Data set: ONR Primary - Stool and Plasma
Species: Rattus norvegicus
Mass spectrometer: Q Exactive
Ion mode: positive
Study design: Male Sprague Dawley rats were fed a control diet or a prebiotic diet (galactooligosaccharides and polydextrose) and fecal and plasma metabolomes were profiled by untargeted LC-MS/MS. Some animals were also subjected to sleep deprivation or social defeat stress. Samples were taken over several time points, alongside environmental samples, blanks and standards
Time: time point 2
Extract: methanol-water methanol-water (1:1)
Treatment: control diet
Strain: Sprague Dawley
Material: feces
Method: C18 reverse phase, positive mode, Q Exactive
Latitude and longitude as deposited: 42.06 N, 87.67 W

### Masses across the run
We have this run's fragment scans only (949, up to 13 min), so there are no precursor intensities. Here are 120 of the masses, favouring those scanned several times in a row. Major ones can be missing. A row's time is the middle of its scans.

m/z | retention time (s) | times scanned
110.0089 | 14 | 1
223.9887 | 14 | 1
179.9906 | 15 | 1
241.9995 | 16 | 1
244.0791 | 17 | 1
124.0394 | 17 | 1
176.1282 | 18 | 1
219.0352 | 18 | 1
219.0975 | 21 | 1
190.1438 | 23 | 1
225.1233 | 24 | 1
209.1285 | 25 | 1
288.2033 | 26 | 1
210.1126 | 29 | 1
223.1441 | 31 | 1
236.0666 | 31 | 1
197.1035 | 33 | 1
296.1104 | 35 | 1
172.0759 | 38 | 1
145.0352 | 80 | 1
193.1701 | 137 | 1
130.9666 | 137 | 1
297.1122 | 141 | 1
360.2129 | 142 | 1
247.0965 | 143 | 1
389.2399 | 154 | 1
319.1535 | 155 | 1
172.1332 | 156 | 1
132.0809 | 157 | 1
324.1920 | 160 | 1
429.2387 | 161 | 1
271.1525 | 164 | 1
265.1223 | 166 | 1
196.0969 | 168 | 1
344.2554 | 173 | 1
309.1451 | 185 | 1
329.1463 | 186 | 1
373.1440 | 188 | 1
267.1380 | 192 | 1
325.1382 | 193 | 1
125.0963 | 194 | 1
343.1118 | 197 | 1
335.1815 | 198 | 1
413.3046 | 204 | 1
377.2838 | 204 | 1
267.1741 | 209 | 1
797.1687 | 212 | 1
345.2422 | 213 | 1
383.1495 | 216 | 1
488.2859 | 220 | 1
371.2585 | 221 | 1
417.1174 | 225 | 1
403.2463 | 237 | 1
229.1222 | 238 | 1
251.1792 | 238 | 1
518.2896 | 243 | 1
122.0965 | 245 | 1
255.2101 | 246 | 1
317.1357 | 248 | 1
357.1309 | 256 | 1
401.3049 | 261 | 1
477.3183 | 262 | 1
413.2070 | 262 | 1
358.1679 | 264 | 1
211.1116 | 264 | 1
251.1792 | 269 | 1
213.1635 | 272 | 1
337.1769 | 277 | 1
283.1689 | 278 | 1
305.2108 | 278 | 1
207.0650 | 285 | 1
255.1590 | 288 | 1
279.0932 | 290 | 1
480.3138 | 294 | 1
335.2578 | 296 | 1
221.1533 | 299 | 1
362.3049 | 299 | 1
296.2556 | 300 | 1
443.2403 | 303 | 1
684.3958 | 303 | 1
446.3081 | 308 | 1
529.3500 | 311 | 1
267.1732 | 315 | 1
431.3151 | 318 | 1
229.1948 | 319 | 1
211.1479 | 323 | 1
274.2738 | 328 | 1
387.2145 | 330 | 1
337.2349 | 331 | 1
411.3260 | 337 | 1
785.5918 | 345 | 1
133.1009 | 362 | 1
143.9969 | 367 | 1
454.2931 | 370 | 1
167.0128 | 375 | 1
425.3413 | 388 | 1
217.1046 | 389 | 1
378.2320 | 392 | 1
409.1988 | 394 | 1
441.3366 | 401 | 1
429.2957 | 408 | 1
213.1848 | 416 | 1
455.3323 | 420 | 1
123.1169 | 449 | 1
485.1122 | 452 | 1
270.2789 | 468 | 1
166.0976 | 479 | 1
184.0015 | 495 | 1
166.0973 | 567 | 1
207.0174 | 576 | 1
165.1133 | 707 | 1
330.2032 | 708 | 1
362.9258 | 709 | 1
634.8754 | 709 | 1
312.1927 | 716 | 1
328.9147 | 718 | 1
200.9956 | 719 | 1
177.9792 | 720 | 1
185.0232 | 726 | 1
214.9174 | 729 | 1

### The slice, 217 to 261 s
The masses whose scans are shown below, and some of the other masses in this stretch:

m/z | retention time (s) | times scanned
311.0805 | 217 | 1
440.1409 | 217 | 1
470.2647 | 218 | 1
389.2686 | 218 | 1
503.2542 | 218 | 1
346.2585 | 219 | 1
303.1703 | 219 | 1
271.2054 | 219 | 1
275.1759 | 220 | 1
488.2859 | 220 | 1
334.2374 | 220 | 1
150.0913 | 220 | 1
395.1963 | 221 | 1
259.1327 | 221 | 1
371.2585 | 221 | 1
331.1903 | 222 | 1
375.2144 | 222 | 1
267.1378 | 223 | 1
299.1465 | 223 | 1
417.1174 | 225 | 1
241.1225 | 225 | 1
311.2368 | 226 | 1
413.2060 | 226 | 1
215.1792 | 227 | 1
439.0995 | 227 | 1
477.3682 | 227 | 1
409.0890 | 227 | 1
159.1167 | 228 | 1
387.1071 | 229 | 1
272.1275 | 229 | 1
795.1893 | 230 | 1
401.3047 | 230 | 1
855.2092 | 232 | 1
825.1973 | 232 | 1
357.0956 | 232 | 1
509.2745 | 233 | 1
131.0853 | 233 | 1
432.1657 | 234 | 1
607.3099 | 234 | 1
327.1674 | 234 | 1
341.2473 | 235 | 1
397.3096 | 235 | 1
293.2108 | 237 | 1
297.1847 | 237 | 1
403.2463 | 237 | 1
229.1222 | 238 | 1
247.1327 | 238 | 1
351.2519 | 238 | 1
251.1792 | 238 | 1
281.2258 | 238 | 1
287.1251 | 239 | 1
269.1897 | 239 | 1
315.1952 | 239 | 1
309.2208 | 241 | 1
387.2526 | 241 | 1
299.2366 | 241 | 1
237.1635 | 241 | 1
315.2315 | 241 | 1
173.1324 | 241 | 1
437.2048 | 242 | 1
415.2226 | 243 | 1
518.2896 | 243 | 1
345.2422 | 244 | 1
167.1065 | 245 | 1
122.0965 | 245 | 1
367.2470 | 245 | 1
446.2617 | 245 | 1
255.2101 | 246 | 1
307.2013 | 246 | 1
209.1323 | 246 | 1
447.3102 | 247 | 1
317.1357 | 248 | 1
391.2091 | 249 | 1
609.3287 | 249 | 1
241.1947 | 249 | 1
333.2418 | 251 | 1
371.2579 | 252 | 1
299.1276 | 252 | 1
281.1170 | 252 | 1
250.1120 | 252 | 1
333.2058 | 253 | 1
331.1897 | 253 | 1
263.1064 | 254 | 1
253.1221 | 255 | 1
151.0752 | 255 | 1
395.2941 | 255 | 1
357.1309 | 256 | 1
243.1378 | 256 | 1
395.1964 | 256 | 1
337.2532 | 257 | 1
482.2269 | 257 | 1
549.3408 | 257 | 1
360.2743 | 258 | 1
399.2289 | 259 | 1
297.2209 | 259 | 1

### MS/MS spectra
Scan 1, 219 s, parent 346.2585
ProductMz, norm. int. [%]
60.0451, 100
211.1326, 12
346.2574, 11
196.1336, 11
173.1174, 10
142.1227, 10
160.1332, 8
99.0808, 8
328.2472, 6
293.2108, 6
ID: Level 4: C18H35NO5 | [M+H]+.
Peak assignments:
  m/z 346.2574 C18H36NO5+ precursor
  m/z 293.2108 C18H29O3+ loss of 2 H2O + NH3
  m/z 173.1174 C9H17O3+ loss of C9H19NO2
  m/z 160.1332 C8H18NO2+ loss of C10H18O3
  m/z 142.1227 C8H16NO+
  m/z 99.0808 C6H11O+
  m/z 60.0451 C2H6NO+

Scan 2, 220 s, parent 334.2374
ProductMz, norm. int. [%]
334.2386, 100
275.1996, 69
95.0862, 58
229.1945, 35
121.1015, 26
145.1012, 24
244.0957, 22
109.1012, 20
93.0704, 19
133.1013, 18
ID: C20H32NO3+; most likely C20H28O3 as [M+NH4]+. No structure assigned.
Peak assignments:
  m/z 334.2386 C20H32NO3+ precursor
  m/z 229.1945 C17H25+ loss of C3H7NO3
  m/z 145.1012 C11H13+ loss of C9H19NO3
  m/z 133.1013 C10H13+
  m/z 121.1015 C9H13+
  m/z 109.1012 C8H13+
  m/z 95.0862 C7H11+
  m/z 93.0704 C7H9+

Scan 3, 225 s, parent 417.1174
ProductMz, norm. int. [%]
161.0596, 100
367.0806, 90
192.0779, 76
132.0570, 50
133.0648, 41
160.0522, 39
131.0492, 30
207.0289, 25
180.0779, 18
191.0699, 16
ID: Tentatively Cleomiscosin C, COc1cc(C2Oc3c(OC)cc4ccc(=O)oc4c3OC2CO)cc(OC)c1O or a related isomer (C21H20O9, [M+H]+). Likely class: Coumarinolignans.
Peak assignments:
  m/z 367.0806 C20H15O7+
  m/z 207.0289 C10H7O5+
  m/z 192.0779 C11H12O3+•
  m/z 191.0699 C11H11O3+
  m/z 180.0779 C10H12O3+•
  m/z 161.0596 C10H9O2+
  m/z 160.0522 C10H8O2+•
  m/z 133.0648 C9H9O+
  m/z 132.0570 C9H8O+•
  m/z 131.0492 C9H7O+
Structure candidates for C21H20O9 [M+H]+, most likely first:
  Cleomiscosin C, COc1cc(C2Oc3c(OC)cc4ccc(=O)oc4c3OC2CO)cc(OC)c1O 43%
  Clemiscosin D, COc1cc(C2Oc3c(c(OC)cc4ccc(=O)oc34)OC2CO)cc(OC)c1O 20%
  COc1cc2ccc(=O)oc2c2c1OC(CO)C(c1ccc(O)c(OC)c1OC)O2 3%
  something else 34%

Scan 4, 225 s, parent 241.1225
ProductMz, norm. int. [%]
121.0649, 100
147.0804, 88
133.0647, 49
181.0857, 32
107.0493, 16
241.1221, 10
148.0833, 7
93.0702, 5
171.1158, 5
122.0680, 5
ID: The ion is C16H17O2+.
Peak assignments:
  m/z 241.1221 C16H17O2+ precursor
  m/z 147.0804 C10H11O+ loss of C6H6O
  m/z 133.0647 C9H9O+ loss of C7H8O
  m/z 121.0649 C8H9O+ loss of C8H8O
  m/z 107.0493 C7H7O+ loss of C9H10O
  m/z 93.0702 C7H9+ loss of C9H8O2

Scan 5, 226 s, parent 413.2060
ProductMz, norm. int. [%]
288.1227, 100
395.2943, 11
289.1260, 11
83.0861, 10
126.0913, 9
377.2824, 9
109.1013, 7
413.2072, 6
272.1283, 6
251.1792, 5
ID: By mass alone: 126.0913 C7H12NO+, 109.1013 C8H13+, 83.0861 C6H11+.

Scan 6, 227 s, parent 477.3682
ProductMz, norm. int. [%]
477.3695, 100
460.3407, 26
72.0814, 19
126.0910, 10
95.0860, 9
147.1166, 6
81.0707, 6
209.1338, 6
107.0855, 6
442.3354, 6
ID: Ion formula probably C28H49N2O4+.
Peak assignments:
  m/z 477.3695 C28H49N2O4+ precursor
  m/z 209.1338 C16H17+
  m/z 147.1166 C11H15+
  m/z 126.0910 C7H12NO+
  m/z 107.0855 C8H11+
  m/z 95.0860 C7H11+
  m/z 81.0707 C6H9+
  m/z 72.0814 C4H10N+

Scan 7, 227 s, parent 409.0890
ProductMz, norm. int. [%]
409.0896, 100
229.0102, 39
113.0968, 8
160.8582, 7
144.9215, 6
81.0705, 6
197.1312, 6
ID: Ion formula probably C20H18NaO8+.
Peak assignments:
  m/z 409.0896 C20H18NaO8+ precursor
  m/z 229.0102 C10H6NaO5+ loss of C10H12O3
  m/z 81.0705 C6H9+
Structure candidates for C20H18O8 [M+Na]+, most likely first:
  Cleomiscosin A, COc1cc(C2Oc3c(OC)cc4ccc(=O)oc4c3OC2CO)ccc1O 17%
  Cleomiscosin B, COc1cc(C2Oc3c(c(OC)cc4ccc(=O)oc34)OC2CO)ccc1O 6%
  COc1cc(C2Oc3c(c(CO)cc4ccc(=O)oc34)OC2CO)ccc1O 3%
  something else 74%

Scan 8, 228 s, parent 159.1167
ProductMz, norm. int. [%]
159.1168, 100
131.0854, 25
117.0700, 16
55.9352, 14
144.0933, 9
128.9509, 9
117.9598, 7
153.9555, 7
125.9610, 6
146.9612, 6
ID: The ion is C12H15+. This scan alone may not settle the call.

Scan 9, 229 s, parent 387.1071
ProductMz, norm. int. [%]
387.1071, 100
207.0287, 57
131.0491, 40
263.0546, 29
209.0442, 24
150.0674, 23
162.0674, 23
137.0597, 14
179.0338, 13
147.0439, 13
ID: Tentative: Cleomiscosin A (C20H18O8, [M+H]+), COc1cc(C2Oc3c(OC)cc4ccc(=O)oc4c3OC2CO)ccc1O, or a close isomer. Class: Lignans, neolignans and related compounds > Coumarinolignans.
Peak assignments:
  m/z 387.1071 C20H19O8+ precursor
  m/z 263.0546 C13H11O6+ loss of C7H8O2
  m/z 209.0442 C10H9O5+ loss of C10H10O3
  m/z 207.0287 C10H7O5+ loss of C10H12O3
  m/z 179.0338 C9H7O4+
  m/z 162.0674 C10H10O2+•
  m/z 150.0674 C9H10O2+•
  m/z 147.0439 C9H7O2+
  m/z 137.0597 C8H9O2+
  m/z 131.0491 C9H7O+

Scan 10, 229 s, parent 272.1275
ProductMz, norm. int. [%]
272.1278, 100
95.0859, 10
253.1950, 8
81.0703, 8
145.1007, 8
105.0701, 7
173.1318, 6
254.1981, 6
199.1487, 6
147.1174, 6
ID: Ion formula probably C16H18NO3+.
Peak assignments:
  m/z 272.1278 C16H18NO3+ precursor
  m/z 173.1318 C13H17+ loss of C3HNO3
  m/z 147.1174 C11H15+ loss of C5H3NO3
  m/z 145.1007 C11H13+ loss of C5H5NO3
  m/z 105.0701 C8H9+ loss of C8H9NO3
  m/z 95.0859 C7H11+ loss of C9H7NO3
  m/z 81.0703 C6H9+ loss of C10H9NO3

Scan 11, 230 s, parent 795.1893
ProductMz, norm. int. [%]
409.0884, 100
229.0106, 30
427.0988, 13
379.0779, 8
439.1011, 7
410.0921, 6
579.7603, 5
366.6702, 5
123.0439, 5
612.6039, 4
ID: Comes out with scan 9, and the two masses fit one molecule, C20H18O8, as [M+H]+ there and [2M+Na]+ here. So this ion is probably C40H36NaO16+.
Peak assignments:
  m/z 439.1011 C21H20NaO9+
  m/z 427.0988 C29H15O4+
  m/z 409.0884 C20H18NaO8+
  m/z 379.0779 C19H16NaO7+
  m/z 229.0106 C10H6NaO5+
  m/z 123.0439 C7H7O2+

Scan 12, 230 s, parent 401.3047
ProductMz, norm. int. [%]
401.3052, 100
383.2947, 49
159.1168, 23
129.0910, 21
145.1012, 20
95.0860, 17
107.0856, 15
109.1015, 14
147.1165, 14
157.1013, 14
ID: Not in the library, but it fragments like Alfaxalone (CC(=O)C1CCC2C3CCC4CC(O)CCC4(C)C3C(=O)CC12C) offset by +68.0626 = +C5H8. Formula C26H40O3, [M+H]+. The link is tentative.
Peak assignments:
  m/z 401.3052 C26H41O3+ precursor
  m/z 383.2947 C26H39O2+ loss of H2O
  m/z 159.1168 C12H15+
  m/z 157.1013 C12H13+
  m/z 147.1165 C11H15+
  m/z 145.1012 C11H13+
  m/z 109.1015 C8H13+
  m/z 107.0856 C8H11+
  m/z 95.0860 C7H11+

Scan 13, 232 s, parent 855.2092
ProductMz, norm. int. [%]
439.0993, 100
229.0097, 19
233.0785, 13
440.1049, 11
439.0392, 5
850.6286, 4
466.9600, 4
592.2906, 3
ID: The ion is C42H40NaO18+.
Peak assignments:
  m/z 439.0993 C21H20NaO9+
  m/z 233.0785 C11H14NaO4+

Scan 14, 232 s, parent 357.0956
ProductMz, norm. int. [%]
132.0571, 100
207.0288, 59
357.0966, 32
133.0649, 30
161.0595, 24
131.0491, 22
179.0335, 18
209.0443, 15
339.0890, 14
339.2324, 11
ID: C19H17O7+; most likely C19H16O7 as [M+H]+. No structure assigned. Likely class: Coumarinolignans.
Peak assignments:
  m/z 357.0966 C19H17O7+ precursor
  m/z 209.0443 C10H9O5+ loss of C9H8O2
  m/z 207.0288 C10H7O5+ loss of C9H10O2
  m/z 179.0335 C9H7O4+ loss of C10H10O3
  m/z 161.0595 C10H9O2+ loss of C9H8O5
  m/z 133.0649 C9H9O+
  m/z 132.0571 C9H8O+•
  m/z 131.0491 C9H7O+

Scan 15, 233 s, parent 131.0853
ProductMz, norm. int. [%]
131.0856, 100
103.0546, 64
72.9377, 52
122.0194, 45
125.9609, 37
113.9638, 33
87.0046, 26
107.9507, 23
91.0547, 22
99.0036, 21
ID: Losses from the precursor: C2H4 to 103.0546. By mass alone: 103.0546 C8H7+, 91.0547 C7H7+. Possible markers: 91.0547 (benzyl or tropylium).

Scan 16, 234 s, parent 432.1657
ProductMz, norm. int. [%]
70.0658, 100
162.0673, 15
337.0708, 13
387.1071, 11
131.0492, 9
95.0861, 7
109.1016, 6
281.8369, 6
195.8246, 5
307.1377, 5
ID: Ion formula probably C22H26NO8+. This scan alone may not settle the call.
Peak assignments:
  m/z 387.1071 C20H19O8+ loss of C2H7N
  m/z 337.0708 C19H13O6+
  m/z 162.0673 C10H10O2+•
  m/z 131.0492 C9H7O+
  m/z 109.1016 C8H13+
  m/z 95.0861 C7H11+

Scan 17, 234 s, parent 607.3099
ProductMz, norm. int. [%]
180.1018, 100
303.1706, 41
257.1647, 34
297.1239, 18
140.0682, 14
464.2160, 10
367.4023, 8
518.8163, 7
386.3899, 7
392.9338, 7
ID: C33H43N4O7+; most likely C33H42N4O7 as [M+H]+. No structure assigned. Likely class: Tetrapyrroles and derivatives. This scan alone may not settle the call.
Peak assignments:
  m/z 303.1706 C17H23N2O3+
  m/z 297.1239 C17H17N2O3+
  m/z 257.1647 C16H21N2O+
  m/z 180.1018 C10H14NO2+

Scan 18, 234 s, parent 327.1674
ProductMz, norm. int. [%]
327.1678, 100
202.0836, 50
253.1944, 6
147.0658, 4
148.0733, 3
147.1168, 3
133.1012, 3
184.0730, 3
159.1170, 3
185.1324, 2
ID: Ion formula probably C17H24N2NaO3+. This scan alone may not settle the call.
Peak assignments:
  m/z 327.1678 C17H24N2NaO3+ precursor
  m/z 202.0836 C10H13NNaO2+ loss of C7H11NO
  m/z 185.1324 C14H17+ loss of C3H7N2NaO3
  m/z 159.1170 C12H15+ loss of C5H9N2NaO3
  m/z 148.0733 C7H11NNaO+ loss of C10H13NO2
  m/z 147.1168 C11H15+ loss of C6H9N2NaO3
  m/z 133.1012 C10H13+ loss of C7H11N2NaO3

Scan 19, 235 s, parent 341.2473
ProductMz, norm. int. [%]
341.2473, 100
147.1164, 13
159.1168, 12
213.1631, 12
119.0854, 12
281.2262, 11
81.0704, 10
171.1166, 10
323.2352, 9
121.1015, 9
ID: C23H33O2+; most likely C23H36O4 as [M+H-2H2O]+. No structure assigned. Likely class: Steroids and steroid derivatives.
Peak assignments:
  m/z 341.2473 C23H33O2+ precursor
  m/z 281.2262 C21H29+ loss of C2H4O2
  m/z 171.1166 C13H15+ loss of C10H18O2
  m/z 159.1168 C12H15+ loss of C11H18O2
  m/z 147.1164 C11H15+ loss of C12H18O2
  m/z 121.1015 C9H13+
  m/z 119.0854 C9H11+
  m/z 81.0704 C6H9+
Structure candidates for C23H36O4 [M+H-2H2O]+, most likely first:
  CC(CC(=O)O)C1CCC2C3C=CC4CC(O)CCC4(C)C3CC(O)C12C 8%
  CC(CC(=O)O)C1C=CC2C3C(O)CC4CC(O)CCC4(C)C3CCC12C (in silico) 3%
  something else 89%

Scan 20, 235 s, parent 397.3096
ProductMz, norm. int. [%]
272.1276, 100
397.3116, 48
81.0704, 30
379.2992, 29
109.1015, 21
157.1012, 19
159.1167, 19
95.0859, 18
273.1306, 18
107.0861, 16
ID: The ion is C27H41O2+. Likely class: Steroids and steroid derivatives.
Peak assignments:
  m/z 397.3116 C27H41O2+ precursor
  m/z 379.2992 C27H39O+ loss of H2O
  m/z 159.1167 C12H15+
  m/z 157.1012 C12H13+
  m/z 109.1015 C8H13+
  m/z 107.0861 C8H11+
  m/z 95.0859 C7H11+
  m/z 81.0704 C6H9+

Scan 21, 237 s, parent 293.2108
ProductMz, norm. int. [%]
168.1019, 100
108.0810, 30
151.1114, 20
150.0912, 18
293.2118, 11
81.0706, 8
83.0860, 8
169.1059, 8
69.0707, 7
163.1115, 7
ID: The ion is C18H29O3+. Some main peaks are unassigned, so the spectrum may be mixed.

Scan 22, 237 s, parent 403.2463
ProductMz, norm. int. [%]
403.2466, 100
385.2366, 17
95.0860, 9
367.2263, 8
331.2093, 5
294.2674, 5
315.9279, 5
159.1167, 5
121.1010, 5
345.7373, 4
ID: C24H35O5+; most likely C24H34O5 as [M+H]+. No structure assigned. Likely class: Steroids and steroid derivatives. This scan alone may not settle the call.
Peak assignments:
  m/z 403.2466 C24H35O5+ precursor
  m/z 385.2366 C24H33O4+ loss of H2O
  m/z 367.2263 C24H31O3+ loss of 2 H2O
  m/z 159.1167 C12H15+
  m/z 121.1010 C9H13+
  m/z 95.0860 C7H11+

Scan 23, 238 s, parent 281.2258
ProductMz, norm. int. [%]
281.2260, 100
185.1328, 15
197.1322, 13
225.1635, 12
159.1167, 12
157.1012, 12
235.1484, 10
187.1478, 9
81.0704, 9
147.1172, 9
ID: Ion formula probably C21H29+.
Peak assignments:
  m/z 281.2260 C21H29+ precursor
  m/z 225.1635 C17H21+ loss of C4H8
  m/z 197.1322 C15H17+ loss of C6H12
  m/z 187.1478 C14H19+ loss of C7H10
  m/z 185.1328 C14H17+ loss of C7H12
  m/z 159.1167 C12H15+ loss of C9H14
  m/z 157.1012 C12H13+ loss of C9H16
  m/z 147.1172 C11H15+ loss of C10H14
  m/z 81.0704 C6H9+
Structure candidates for C21H28 [M+H]+, most likely first:
  C=C(C)C1CCC23CC=CC4CCCC42C=CC(C)=C3C1 13%
  C=C=C1CCC2C3CCC4=CC(=C)CCC4C3CCC12C 6%
  something else 81%

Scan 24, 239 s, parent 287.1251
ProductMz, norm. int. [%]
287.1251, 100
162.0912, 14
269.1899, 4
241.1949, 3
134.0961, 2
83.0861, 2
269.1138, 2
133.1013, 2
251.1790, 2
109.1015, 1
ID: C15H20NaO4+; most likely C15H20O4 as [M+Na]+. No structure assigned.

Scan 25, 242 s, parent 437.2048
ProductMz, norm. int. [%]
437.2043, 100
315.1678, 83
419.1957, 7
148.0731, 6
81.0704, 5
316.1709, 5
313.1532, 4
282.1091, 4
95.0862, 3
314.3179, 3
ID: C23H30N2NaO5+; most likely C23H30N2O5 as [M+Na]+. No structure assigned.
Peak assignments:
  m/z 437.2043 C23H30N2NaO5+ precursor
  m/z 419.1957 C23H28N2NaO4+ loss of H2O
  m/z 315.1678 C16H24N2NaO3+ loss of C7H6O2
  m/z 313.1532 C16H22N2NaO3+ loss of C7H8O2
  m/z 148.0731 C7H11NNaO+
  m/z 81.0704 C6H9+

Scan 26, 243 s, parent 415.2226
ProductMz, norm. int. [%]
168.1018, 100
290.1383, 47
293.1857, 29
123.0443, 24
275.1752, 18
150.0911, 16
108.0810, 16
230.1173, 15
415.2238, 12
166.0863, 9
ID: Comes out with scan 25, and the two masses fit one molecule, C23H30N2O5, as [M+Na]+ there and [M+H]+ here. The ion is then C23H31N2O5+.
Peak assignments:
  m/z 415.2238 C23H31N2O5+ precursor
  m/z 293.1857 C16H25N2O3+ loss of C7H6O2
  m/z 290.1383 C16H20NO4+ loss of C7H11NO
  m/z 275.1752 C16H23N2O2+ loss of C7H8O3
  m/z 230.1173 C14H16NO2+ loss of C9H15NO3
  m/z 168.1018 C9H14NO2+
  m/z 166.0863 C9H12NO2+
  m/z 150.0911 C9H12NO+
  m/z 123.0443 C7H7O2+
  m/z 108.0810 C7H10N+

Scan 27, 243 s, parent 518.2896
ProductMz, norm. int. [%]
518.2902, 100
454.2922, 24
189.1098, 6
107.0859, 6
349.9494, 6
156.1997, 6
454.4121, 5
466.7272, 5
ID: Ion formula probably C27H45NNaO5S+. This scan alone may not settle the call.
Peak assignments:
  m/z 518.2902 C27H45NNaO5S+ precursor
  m/z 454.2922 C26H41NNaO4+ loss of CH4OS
  m/z 107.0859 C8H11+

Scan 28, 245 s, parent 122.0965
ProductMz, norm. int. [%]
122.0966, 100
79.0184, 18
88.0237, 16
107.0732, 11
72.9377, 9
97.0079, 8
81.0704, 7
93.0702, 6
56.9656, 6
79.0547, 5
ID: The ion is C8H12N+.

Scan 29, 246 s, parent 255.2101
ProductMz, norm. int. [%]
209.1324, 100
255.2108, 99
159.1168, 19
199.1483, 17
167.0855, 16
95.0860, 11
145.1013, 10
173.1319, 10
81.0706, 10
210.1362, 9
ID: The ion is C19H27+.

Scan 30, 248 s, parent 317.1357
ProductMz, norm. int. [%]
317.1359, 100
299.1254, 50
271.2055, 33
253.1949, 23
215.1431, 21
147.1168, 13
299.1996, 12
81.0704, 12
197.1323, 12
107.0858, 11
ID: C16H22NaO5+; most likely C16H22O5 as [M+Na]+. No structure assigned.
Peak assignments:
  m/z 317.1359 C16H22NaO5+ precursor
  m/z 299.1254 C16H20NaO4+ loss of H2O
  m/z 215.1431 C15H19O+ loss of CH3NaO4
  m/z 197.1323 C15H17+
  m/z 147.1168 C11H15+ loss of C5H7NaO5
  m/z 107.0858 C8H11+
  m/z 81.0704 C6H9+

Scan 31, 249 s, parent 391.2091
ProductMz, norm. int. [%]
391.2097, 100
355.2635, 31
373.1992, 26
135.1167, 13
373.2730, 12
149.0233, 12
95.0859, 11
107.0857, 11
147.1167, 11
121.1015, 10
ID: Ion formula probably C20H32NaO6+.
Peak assignments:
  m/z 391.2097 C20H32NaO6+ precursor
  m/z 373.1992 C20H30NaO5+ loss of H2O
  m/z 149.0233 C8H5O3+
  m/z 147.1167 C11H15+
  m/z 135.1167 C10H15+
  m/z 121.1015 C9H13+
  m/z 107.0857 C8H11+
  m/z 95.0859 C7H11+

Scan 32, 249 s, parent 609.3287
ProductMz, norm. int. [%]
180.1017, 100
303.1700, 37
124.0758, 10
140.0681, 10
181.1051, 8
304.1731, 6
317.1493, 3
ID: Ion formula probably C33H45N4O7+. Likely class: Tetrapyrroles and derivatives.
Peak assignments:
  m/z 303.1700 C17H23N2O3+
  m/z 180.1017 C10H14NO2+
  m/z 124.0758 C7H10NO+

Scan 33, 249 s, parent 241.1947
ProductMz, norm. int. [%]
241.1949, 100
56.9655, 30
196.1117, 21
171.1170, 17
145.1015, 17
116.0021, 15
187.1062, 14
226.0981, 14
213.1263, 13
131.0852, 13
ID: Ion formula probably C18H25+.
Peak assignments:
  m/z 241.1949 C18H25+ precursor
  m/z 171.1170 C13H15+ loss of C5H10
  m/z 145.1015 C11H13+ loss of C7H12
  m/z 131.0852 C10H11+ loss of C8H14

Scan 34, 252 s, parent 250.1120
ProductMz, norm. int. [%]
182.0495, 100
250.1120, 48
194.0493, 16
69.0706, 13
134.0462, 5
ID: Tentatively N-(3-methylbut-2-enyl)-2-methylsulfanyl-7H-purin-6-amine, CSc1nc(NCC=C(C)C)c2[nH]cnc2n1 (C11H15N5S, [M+H]+).
Peak assignments:
  m/z 250.1120 C11H16N5S+ precursor
  m/z 194.0493 C7H8N5S+ loss of C4H8
  m/z 182.0495 C6H8N5S+ loss of C5H8
  m/z 134.0462 C5H4N5+ loss of C6H12S
  m/z 69.0706 C5H9+ loss of C6H7N5S
Structure candidates for C11H15N5S [M+H]+, most likely first:
  N-(3-methylbut-2-enyl)-2-methylsulfanyl-7H-purin-6-amine, CSc1nc(NCC=C(C)C)c2[nH]cnc2n1 62%
  something else 38%

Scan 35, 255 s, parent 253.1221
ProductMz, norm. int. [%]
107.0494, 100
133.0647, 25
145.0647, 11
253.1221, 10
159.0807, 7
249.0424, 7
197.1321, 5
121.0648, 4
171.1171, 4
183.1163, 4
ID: The ion is C17H17O2+.
Peak assignments:
  m/z 253.1221 C17H17O2+ precursor
  m/z 197.1321 C15H17+ loss of C2O2
  m/z 159.0807 C11H11O+ loss of C6H6O
  m/z 145.0647 C10H9O+ loss of C7H8O
  m/z 133.0647 C9H9O+ loss of C8H8O
  m/z 121.0648 C8H9O+ loss of C9H8O
  m/z 107.0494 C7H7O+ loss of C10H10O
Structure candidates for C17H16O2 [M+H]+, most likely first:
  2,2'-spirobi[1,3-dihydroindene]-5,5'-diol, Oc1ccc2c(c1)CC1(C2)Cc2ccc(O)cc2C1 5%
  1,5-bis(4-hydroxyphenyl)-1,4-pentadiene, Oc1ccc(C=CCC=Cc2ccc(O)cc2)cc1 4%
  Oc1ccc(CC2CC=Cc3cc(O)ccc32)cc1 3%
  something else 88%

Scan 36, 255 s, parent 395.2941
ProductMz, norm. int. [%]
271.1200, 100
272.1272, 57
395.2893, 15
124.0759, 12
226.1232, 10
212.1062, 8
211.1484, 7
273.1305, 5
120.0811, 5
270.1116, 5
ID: The ion is C27H39O2+. This scan alone may not settle the call. Some main peaks are unassigned, so the spectrum may be mixed.

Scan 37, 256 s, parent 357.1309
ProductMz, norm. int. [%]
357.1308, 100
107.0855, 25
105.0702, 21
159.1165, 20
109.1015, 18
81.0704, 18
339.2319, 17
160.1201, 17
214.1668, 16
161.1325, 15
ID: The ion is C18H22NaO6+. Another ion of the same compound would help confirm this.
Peak assignments:
  m/z 357.1308 C18H22NaO6+ precursor
  m/z 161.1325 C12H17+ loss of C6H5NaO6
  m/z 159.1165 C12H15+ loss of C6H7NaO6
  m/z 109.1015 C8H13+
  m/z 107.0855 C8H11+
  m/z 105.0702 C8H9+
  m/z 81.0704 C6H9+

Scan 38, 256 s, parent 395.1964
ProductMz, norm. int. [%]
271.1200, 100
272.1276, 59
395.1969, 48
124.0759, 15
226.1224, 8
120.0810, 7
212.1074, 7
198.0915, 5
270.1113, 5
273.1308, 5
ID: Ion formula probably C23H27N2O4+. This scan alone may not settle the call.
Peak assignments:
  m/z 395.1969 C23H27N2O4+ precursor
  m/z 272.1276 C16H18NO3+ loss of C7H9NO
  m/z 271.1200 C16H17NO3+•
  m/z 226.1224 C15H16NO+ loss of C8H11NO3
  m/z 212.1074 C14H14NO+ loss of C9H13NO3
  m/z 198.0915 C13H12NO+ loss of C10H15NO3
  m/z 124.0759 C7H10NO+
  m/z 120.0810 C8H10N+

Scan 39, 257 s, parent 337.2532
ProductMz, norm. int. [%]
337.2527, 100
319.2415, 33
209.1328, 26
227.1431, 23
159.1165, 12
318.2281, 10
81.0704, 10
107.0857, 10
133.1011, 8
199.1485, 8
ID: Ion formula probably C24H33O+. This scan alone may not settle the call.
Peak assignments:
  m/z 337.2527 C24H33O+ precursor
  m/z 319.2415 C24H31+ loss of H2O
  m/z 227.1431 C16H19O+ loss of C8H14
  m/z 209.1328 C16H17+ loss of C8H16O
  m/z 199.1485 C15H19+ loss of C9H14O
  m/z 159.1165 C12H15+ loss of C12H18O
  m/z 133.1011 C10H13+
  m/z 107.0857 C8H11+
  m/z 81.0704 C6H9+

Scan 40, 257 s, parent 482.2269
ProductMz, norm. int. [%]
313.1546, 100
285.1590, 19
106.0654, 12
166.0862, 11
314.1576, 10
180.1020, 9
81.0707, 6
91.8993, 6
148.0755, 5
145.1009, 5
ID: Candidate ion formulas, none certain: C22H38NNaO7P+, score 0.20. By mass alone: 106.0654 C7H8N+, 81.0707 C6H9+.

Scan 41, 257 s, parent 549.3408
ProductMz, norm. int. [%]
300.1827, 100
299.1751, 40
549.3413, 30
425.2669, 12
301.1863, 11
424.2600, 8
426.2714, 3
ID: Ion formula probably C32H45N4O4+. This scan alone may not settle the call.
Peak assignments:
  m/z 549.3413 C32H45N4O4+ precursor
  m/z 425.2669 C25H35N3O3+•
  m/z 424.2600 C25H34N3O3+ loss of C7H11NO
  m/z 300.1827 C18H24N2O2+•
  m/z 299.1751 C18H23N2O2+

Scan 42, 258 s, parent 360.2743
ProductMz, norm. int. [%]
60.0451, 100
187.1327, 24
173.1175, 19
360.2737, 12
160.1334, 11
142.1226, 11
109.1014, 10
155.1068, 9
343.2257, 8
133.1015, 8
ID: C19H38NO5+; most likely C19H37NO5 as [M+H]+. No structure assigned.
Peak assignments:
  m/z 360.2737 C19H38NO5+ precursor
  m/z 187.1327 C10H19O3+ loss of C9H19NO2
  m/z 173.1175 C9H17O3+ loss of C10H21NO2
  m/z 160.1334 C8H18NO2+
  m/z 155.1068 C9H15O2+
  m/z 142.1226 C8H16NO+
  m/z 133.1015 C10H13+
  m/z 109.1014 C8H13+
  m/z 60.0451 C2H6NO+

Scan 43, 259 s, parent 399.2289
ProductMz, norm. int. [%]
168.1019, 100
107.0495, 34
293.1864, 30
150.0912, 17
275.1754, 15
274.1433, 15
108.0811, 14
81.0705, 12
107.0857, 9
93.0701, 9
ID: C23H31N2O4+; most likely C23H30N2O4 as [M+H]+. No structure assigned.
Peak assignments:
  m/z 293.1864 C16H25N2O3+ loss of C7H6O
  m/z 275.1754 C16H23N2O2+ loss of C7H8O2
  m/z 274.1433 C16H20NO3+ loss of C7H11NO
  m/z 168.1019 C9H14NO2+
  m/z 150.0912 C9H12NO+
  m/z 108.0811 C7H10N+
  m/z 107.0857 C8H11+
  m/z 107.0495 C7H7O+
  m/z 93.0701 C7H9+
  m/z 81.0705 C6H9+

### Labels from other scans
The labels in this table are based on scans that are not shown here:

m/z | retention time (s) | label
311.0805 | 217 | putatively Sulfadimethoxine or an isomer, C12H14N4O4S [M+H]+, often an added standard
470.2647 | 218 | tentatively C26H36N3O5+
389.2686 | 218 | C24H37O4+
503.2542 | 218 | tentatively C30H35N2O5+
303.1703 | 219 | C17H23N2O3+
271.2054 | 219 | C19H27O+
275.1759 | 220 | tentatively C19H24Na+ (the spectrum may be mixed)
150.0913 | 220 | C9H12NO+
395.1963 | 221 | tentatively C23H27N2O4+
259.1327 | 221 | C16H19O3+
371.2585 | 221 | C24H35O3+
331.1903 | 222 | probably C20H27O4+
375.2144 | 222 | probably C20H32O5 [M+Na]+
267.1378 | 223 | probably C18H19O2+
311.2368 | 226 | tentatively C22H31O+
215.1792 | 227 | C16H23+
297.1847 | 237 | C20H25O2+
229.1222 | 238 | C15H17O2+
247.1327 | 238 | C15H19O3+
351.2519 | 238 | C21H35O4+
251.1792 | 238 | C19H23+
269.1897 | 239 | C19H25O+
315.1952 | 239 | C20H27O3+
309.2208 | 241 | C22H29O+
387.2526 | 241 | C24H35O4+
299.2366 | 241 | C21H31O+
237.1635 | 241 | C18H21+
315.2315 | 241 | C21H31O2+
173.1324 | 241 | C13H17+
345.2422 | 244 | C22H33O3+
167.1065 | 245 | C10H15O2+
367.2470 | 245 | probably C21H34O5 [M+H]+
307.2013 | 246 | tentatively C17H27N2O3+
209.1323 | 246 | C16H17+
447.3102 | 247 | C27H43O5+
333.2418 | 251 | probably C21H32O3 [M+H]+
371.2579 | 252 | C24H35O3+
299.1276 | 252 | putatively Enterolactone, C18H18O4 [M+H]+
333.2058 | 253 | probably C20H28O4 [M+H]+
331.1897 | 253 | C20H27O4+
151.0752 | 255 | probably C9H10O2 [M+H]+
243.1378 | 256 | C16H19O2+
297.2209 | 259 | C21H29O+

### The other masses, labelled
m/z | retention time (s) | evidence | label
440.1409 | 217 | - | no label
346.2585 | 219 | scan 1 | probably C18H35NO5 [M+H]+
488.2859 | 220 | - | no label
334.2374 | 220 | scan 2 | probably C20H28O3 [M+NH4]+
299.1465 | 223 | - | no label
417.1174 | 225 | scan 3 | tentatively Cleomiscosin C or an isomer, C21H20O9 [M+H]+
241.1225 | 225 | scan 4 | C16H17O2+
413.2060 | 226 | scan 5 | no label
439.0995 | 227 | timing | probably [M+Na]+ of the molecule that gives 417.1174 (tentatively Cleomiscosin C or an isomer)
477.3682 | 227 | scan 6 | tentatively C28H49N2O4+
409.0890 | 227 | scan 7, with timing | probably [M+Na]+ of the molecule that gives 387.1071 (tentatively Cleomiscosin A or an isomer)
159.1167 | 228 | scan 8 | probably C12H15+
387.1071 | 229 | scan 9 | tentatively Cleomiscosin A or an isomer, C20H18O8 [M+H]+
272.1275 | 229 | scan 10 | tentatively C16H18NO3+
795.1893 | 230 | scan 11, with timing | probably [2M+Na]+ of the molecule that gives 387.1071 (tentatively Cleomiscosin A or an isomer)
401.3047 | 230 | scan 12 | probably C26H40O3 [M+H]+
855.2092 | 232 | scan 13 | C42H40NaO18+
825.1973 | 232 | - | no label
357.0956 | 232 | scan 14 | probably C19H16O7 [M+H]+
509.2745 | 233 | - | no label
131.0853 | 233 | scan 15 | no label
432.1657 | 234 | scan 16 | tentatively C22H26NO8+
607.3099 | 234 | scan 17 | probably C33H42N4O7 [M+H]+
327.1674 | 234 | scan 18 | tentatively C17H24N2NaO3+
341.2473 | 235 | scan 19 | probably C23H36O4 [M+H-2H2O]+
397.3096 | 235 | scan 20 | C27H41O2+
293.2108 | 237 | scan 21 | probably C18H29O3+ (the spectrum may be mixed)
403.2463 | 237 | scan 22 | probably C24H34O5 [M+H]+
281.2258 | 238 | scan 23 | tentatively C21H29+
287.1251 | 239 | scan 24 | probably C15H20O4 [M+Na]+
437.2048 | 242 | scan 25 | probably C23H30N2O5 [M+Na]+
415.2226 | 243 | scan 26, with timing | probably [M+H]+ of the molecule that gives 437.2048 (C23H30N2O5)
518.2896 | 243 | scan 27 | tentatively C27H45NNaO5S+
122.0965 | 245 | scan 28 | probably C8H12N+
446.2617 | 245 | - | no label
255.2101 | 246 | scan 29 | probably C19H27+
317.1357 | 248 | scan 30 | probably C16H22O5 [M+Na]+
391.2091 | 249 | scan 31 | tentatively C20H32NaO6+
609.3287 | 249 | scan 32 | tentatively C33H45N4O7+
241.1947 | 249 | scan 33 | tentatively C18H25+
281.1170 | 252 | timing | probably [M+H-H2O]+ of the molecule that gives 299.1276 (putatively Enterolactone)
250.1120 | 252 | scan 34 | tentatively N-(3-methylbut-2-enyl)-2-methylsulfanyl-7H-purin-6-amine, C11H15N5S [M+H]+
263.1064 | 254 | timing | probably [M+H-2H2O]+ of the molecule that gives 299.1276 (putatively Enterolactone)
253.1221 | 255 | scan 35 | C17H17O2+
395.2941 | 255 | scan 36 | probably C27H39O2+ (the spectrum may be mixed)
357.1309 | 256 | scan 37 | probably C18H22NaO6+
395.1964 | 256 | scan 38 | tentatively C23H27N2O4+
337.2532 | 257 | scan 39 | tentatively C24H33O+
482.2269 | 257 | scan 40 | no label
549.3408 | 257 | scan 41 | tentatively C32H45N4O4+
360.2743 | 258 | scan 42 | probably C19H37NO5 [M+H]+
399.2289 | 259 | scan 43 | probably C23H30N2O4 [M+H]+

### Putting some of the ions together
- At 225 s, 2 masses probably come from one molecule, tentatively Cleomiscosin C or an isomer (C21H20O9): 417.1174 [M+H]+ and 439.0995 [M+Na]+.
- At 229 s, 3 masses probably come from one molecule, tentatively Cleomiscosin A or an isomer (C20H18O8): 387.1071 [M+H]+, 409.0890 [M+Na]+ and 795.1893 [2M+Na]+.
- At 242 s, 2 masses probably come from one molecule, C23H30N2O5: 437.2048 [M+Na]+ and 415.2226 [M+H]+.
- At 252 s, 3 masses probably come from one molecule, putatively Enterolactone (C18H18O4): 299.1276 [M+H]+, 281.1170 [M+H-H2O]+ and 263.1064 [M+H-2H2O]+.